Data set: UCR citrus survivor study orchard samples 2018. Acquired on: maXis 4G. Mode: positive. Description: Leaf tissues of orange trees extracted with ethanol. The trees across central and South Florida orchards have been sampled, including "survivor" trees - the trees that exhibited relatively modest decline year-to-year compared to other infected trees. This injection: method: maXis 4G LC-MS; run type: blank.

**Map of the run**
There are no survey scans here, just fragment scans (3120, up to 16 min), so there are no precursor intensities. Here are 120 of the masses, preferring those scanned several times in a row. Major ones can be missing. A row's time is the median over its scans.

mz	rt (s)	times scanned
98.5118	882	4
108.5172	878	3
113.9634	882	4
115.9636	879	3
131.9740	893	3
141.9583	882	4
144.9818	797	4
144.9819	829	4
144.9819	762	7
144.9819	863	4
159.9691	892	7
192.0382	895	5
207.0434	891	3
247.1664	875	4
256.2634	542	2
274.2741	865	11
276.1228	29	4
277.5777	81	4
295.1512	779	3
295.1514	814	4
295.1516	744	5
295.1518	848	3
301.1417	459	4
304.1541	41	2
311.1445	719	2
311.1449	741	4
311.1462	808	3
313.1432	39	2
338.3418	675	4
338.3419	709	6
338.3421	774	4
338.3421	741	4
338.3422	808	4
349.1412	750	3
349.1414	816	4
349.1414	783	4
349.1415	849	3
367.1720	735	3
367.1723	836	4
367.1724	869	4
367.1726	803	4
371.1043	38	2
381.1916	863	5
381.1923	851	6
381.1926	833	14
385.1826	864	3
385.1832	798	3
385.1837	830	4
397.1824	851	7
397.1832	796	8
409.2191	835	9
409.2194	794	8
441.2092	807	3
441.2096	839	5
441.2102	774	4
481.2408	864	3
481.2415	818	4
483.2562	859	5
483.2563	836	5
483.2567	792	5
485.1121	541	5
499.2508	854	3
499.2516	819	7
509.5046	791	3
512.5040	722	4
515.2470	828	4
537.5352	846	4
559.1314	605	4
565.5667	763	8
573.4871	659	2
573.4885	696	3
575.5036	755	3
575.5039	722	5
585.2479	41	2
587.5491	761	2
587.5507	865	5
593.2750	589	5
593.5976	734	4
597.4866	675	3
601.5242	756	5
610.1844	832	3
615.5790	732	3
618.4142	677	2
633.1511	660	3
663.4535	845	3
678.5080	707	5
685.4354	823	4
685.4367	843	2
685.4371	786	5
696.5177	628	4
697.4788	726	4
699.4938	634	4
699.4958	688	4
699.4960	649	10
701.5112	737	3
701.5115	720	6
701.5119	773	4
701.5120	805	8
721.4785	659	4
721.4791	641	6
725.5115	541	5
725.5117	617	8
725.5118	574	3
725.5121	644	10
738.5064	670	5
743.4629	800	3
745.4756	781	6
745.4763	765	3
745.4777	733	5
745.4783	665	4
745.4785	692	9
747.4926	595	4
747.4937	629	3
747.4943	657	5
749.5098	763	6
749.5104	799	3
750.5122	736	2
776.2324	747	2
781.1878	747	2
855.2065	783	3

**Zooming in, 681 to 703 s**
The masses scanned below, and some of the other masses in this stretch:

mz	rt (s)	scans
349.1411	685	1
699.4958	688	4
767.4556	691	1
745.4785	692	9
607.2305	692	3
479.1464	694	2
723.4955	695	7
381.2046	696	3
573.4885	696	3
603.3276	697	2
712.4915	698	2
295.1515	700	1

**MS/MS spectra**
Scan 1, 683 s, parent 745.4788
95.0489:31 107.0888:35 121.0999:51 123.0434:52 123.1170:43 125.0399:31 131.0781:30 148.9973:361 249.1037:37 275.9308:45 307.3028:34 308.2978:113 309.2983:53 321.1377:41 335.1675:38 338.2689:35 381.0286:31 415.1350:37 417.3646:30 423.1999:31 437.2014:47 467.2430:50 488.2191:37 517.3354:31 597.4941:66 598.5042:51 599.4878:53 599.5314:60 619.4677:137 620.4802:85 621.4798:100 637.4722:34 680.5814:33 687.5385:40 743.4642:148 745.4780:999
Ion formula probably C41H71NaO8P+. Another ion of the same compound would help confirm this.

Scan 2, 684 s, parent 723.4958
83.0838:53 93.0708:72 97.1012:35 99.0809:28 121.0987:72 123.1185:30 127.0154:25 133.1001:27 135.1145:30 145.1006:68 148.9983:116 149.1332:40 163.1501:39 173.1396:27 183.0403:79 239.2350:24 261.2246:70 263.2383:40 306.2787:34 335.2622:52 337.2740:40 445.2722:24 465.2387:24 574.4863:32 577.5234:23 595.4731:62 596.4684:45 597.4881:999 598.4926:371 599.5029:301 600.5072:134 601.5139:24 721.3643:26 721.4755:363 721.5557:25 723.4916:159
Likely formula C41H71O8P ([M+H]+, ion C41H72O8P+). This scan alone may not settle the call.
Assigned peaks: 93.0708: C7H9+; 145.1006: C11H13+; 337.2740: C21H37O3+; 595.4731: C39H63O4+; 599.5029: C39H67O4+; 723.4916: C41H72O8P+ (precursor)
Structure candidates for C41H71O8P [M+H]+, most likely first: CCC=CCC=CCC=CCCCCCCCC(=O)OC(COC(=O)CCCCCCCC=CCC=CCCCCC)COP(=O)(O)OCC: 0.26; something else: 0.74

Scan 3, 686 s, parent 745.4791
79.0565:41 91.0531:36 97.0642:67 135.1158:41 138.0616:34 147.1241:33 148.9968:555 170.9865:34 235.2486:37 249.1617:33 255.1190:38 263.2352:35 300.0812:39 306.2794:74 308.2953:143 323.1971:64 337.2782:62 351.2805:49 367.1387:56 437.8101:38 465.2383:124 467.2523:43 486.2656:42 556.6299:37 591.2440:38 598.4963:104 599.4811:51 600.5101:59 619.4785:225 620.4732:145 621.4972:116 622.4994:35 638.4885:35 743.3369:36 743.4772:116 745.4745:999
Likely formula C41H71O8P ([M+Na]+, ion C41H71NaO8P+). Another ion of the same compound would help confirm this.
Assigned peaks: 97.0642: C6H9O+; 135.1158: C10H15+; 148.9968: C2H7NaO4P+; 255.1190: C11H20NaO5+; 263.2352: C16H32NaO+; 467.2523: C23H41NaO6P+; 598.4963: C39H66O4+•; 745.4745: C41H71NaO8P+ (precursor)

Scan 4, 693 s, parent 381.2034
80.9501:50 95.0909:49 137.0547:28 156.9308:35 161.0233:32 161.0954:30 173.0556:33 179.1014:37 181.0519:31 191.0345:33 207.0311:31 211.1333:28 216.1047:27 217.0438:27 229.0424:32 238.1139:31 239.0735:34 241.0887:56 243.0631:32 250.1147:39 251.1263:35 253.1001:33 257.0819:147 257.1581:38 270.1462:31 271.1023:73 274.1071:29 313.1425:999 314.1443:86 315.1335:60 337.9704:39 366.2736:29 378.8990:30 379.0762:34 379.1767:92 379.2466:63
Ion formula probably C22H30NaO4+.

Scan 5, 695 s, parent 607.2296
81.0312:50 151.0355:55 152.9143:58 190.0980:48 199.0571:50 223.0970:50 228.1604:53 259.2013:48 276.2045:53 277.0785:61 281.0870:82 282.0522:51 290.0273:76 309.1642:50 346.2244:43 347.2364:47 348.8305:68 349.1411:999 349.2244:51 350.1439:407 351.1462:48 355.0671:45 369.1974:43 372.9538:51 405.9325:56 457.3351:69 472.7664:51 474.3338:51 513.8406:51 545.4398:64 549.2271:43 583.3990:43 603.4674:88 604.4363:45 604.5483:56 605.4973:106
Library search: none. Ranked ion formulas (unconfirmed): C32H35N2O10+ 0.08.

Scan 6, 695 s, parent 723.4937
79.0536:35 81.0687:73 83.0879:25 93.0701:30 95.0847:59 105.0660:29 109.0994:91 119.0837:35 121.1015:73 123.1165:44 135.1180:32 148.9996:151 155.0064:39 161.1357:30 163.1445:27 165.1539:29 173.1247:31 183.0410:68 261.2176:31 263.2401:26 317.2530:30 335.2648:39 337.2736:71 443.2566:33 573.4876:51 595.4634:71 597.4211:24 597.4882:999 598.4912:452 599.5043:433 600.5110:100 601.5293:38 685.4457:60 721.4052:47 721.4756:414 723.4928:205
Likely formula C41H71O8P ([M+H]+, ion C41H72O8P+). Class: Glycerophospholipids.
Assigned peaks: 95.0847: C7H11+; 121.1015: C9H13+; 123.1165: C9H15+; 148.9996: C4H6O4P+; 183.0410: C5H12O5P+; 337.2736: C21H37O3+; 573.4876: C37H65O4+; 599.5043: C39H67O4+; 600.5110: C39H68O4+•; 723.4928: C41H72O8P+ (precursor)

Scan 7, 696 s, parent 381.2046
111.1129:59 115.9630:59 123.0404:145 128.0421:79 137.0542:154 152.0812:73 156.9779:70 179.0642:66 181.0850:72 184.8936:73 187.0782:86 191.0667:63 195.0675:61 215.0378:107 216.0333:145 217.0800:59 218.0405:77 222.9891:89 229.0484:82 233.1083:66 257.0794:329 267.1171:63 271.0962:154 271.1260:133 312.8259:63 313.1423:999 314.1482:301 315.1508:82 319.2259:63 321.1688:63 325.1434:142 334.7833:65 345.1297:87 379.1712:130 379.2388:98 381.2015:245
Ion formula probably C22H30NaO4+. This scan alone may not settle the call.

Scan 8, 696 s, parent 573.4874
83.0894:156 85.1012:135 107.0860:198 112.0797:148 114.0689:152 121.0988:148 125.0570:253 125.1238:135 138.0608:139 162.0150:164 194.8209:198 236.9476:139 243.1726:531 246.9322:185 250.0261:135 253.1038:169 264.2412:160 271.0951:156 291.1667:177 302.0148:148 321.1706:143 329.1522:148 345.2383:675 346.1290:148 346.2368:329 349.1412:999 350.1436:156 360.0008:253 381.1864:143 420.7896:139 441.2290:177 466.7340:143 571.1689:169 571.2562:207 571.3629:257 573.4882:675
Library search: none. No confident formula. Low-mass fragments fit 107.0860 C8H11+, 85.1012 C6H13+.

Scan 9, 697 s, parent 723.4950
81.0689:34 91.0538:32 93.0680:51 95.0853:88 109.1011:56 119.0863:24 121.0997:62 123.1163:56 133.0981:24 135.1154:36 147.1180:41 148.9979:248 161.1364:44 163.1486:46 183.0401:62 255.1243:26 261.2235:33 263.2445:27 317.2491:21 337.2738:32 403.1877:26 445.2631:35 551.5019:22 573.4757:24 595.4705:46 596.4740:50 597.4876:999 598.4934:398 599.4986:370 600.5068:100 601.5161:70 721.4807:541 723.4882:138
Likely formula C41H71O8P ([M+H]+, ion C41H72O8P+). Class: Glycerophospholipids.
Assigned peaks: 95.0853: C7H11+; 109.1011: C8H13+; 123.1163: C9H15+; 163.1486: C12H19+; 601.5161: C39H69O4+; 723.4882: C41H72O8P+ (precursor)

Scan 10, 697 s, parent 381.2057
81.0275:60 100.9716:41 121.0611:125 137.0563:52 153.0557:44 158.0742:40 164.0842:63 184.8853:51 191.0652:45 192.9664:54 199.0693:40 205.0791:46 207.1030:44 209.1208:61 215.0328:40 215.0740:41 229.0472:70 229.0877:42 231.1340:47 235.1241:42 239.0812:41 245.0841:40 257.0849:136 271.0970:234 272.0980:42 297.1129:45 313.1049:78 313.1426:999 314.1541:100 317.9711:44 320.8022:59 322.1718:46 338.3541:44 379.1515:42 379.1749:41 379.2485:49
Ion formula probably C24H29O4+.
Assigned peaks: 271.0970: C16H15O4+; 297.1129: C18H17O4+; 313.1426: C19H21O4+
Structure candidates for C24H28O4 [M+H]+, most likely first: Ponfolin, C=CC(C)(C)Oc1c2c(c(C(C)(C)C=C)c3oc(=O)ccc13)OC(C)(C)C=C2: 0.20; Kinocoumarin, C=CC(C)(C)C1=Cc2c(c(C(C)(C)C=C)c3oc(=O)ccc3c2O)OC1(C)C: 0.08; something else: 0.72

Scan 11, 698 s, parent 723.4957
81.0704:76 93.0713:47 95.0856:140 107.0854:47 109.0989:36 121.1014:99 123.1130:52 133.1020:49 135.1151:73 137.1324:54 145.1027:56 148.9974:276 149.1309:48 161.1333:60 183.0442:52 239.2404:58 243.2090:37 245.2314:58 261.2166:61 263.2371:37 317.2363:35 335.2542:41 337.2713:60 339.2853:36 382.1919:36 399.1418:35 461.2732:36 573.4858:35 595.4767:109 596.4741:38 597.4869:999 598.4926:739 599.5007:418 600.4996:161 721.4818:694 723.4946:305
Likely formula C41H71O8P ([M+H]+, ion C41H72O8P+). Class: Glycerophospholipids.
Assigned peaks: 81.0704: C6H9+; 95.0856: C7H11+; 107.0854: C8H11+; 121.1014: C9H13+; 133.1020: C10H13+; 137.1324: C10H17+; 161.1333: C12H17+; 183.0442: C12H7O2+; 598.4926: C39H66O4+•; 599.5007: C39H67O4+; 723.4946: C41H72O8P+ (precursor)

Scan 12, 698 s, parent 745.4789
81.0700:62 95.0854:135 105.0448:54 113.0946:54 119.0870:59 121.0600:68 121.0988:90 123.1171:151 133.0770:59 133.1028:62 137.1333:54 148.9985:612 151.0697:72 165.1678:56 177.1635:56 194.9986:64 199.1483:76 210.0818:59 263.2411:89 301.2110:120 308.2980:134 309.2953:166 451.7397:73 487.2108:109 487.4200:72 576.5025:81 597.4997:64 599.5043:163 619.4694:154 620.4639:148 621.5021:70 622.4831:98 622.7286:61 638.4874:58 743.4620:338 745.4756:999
Ion formula probably C41H71NaO8P+. Another ion of the same compound would help confirm this.

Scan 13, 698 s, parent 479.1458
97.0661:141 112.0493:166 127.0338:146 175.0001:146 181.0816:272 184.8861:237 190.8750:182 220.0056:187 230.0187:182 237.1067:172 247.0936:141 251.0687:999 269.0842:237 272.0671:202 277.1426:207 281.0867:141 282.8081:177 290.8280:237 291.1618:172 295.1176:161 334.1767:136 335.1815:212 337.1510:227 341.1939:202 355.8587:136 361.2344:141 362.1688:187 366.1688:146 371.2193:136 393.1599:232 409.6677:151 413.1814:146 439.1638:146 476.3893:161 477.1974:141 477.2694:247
Composition C28H24NaO6+; not identified further. This scan alone may not settle the call. Much of the strong signal is not assigned to this ion.

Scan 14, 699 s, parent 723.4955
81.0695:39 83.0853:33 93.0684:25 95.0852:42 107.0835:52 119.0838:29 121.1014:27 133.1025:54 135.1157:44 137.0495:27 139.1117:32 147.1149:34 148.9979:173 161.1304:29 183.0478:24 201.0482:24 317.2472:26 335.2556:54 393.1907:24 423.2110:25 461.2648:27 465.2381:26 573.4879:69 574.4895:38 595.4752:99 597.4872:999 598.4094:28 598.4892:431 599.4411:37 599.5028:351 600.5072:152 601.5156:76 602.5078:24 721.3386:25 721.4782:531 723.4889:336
Likely formula C41H71O8P ([M+H]+, ion C41H72O8P+). Class: Glycerophospholipids.
Assigned peaks: 95.0852: C7H11+; 573.4879: C37H65O4+; 599.5028: C39H67O4+; 601.5156: C39H69O4+; 723.4889: C41H72O8P+ (precursor)

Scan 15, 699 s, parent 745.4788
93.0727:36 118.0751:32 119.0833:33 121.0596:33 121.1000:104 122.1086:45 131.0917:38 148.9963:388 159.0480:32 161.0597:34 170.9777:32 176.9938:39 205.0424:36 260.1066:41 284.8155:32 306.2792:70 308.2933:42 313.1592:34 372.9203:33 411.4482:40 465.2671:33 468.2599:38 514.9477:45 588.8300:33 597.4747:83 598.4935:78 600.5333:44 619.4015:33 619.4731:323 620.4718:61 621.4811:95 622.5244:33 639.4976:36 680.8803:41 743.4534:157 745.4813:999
Composition C41H71NaO8P+; not identified further. Another ion of the same compound would help confirm this.

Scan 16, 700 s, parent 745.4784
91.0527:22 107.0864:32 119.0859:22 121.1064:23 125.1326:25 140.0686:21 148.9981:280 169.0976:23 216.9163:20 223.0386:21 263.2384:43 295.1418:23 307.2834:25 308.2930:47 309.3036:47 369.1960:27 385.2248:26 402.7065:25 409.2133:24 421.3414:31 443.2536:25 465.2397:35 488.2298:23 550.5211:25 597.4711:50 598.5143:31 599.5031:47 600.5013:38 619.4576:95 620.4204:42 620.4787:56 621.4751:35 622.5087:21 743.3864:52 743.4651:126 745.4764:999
Ion formula probably C41H71NaO8P+.

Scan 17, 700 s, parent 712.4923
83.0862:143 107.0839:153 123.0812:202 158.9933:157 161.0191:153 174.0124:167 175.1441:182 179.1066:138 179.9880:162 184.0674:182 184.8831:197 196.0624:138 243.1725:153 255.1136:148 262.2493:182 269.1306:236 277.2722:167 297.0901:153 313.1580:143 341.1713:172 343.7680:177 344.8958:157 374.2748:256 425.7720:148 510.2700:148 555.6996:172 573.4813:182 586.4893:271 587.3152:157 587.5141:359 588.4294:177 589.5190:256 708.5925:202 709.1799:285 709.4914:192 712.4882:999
Ion formula probably C39H71NO8P+.

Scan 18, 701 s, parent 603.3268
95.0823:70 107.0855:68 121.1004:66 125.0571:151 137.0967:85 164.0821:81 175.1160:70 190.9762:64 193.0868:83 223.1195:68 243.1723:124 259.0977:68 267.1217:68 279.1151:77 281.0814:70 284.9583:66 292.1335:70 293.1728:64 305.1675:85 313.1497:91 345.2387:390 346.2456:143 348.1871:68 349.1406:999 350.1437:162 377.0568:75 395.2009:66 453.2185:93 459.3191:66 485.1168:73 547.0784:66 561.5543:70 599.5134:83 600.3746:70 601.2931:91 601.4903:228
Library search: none. No confident formula. Low-mass fragments fit 137.0967 C9H13O+, 121.1004 C9H13+, 107.0855 C8H11+.

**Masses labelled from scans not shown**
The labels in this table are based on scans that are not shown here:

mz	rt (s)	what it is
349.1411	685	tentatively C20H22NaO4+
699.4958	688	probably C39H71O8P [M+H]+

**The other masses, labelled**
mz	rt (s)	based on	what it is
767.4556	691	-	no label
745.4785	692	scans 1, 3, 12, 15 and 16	probably C41H71O8P [M+Na]+
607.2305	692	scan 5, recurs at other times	no label (perhaps background, or a peak's tail)
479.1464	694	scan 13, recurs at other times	probably C28H24NaO6+ (the spectrum may be mixed) (perhaps background, or a peak's tail)
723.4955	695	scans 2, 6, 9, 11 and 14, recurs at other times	probably C41H71O8P [M+H]+ (perhaps background, or a peak's tail)
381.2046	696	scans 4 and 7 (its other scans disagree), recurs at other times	tentatively C22H30NaO4+ (perhaps background, or a peak's tail)
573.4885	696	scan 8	no label
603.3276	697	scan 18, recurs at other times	no label (perhaps background, or a peak's tail)
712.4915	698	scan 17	tentatively C39H71NO8P+
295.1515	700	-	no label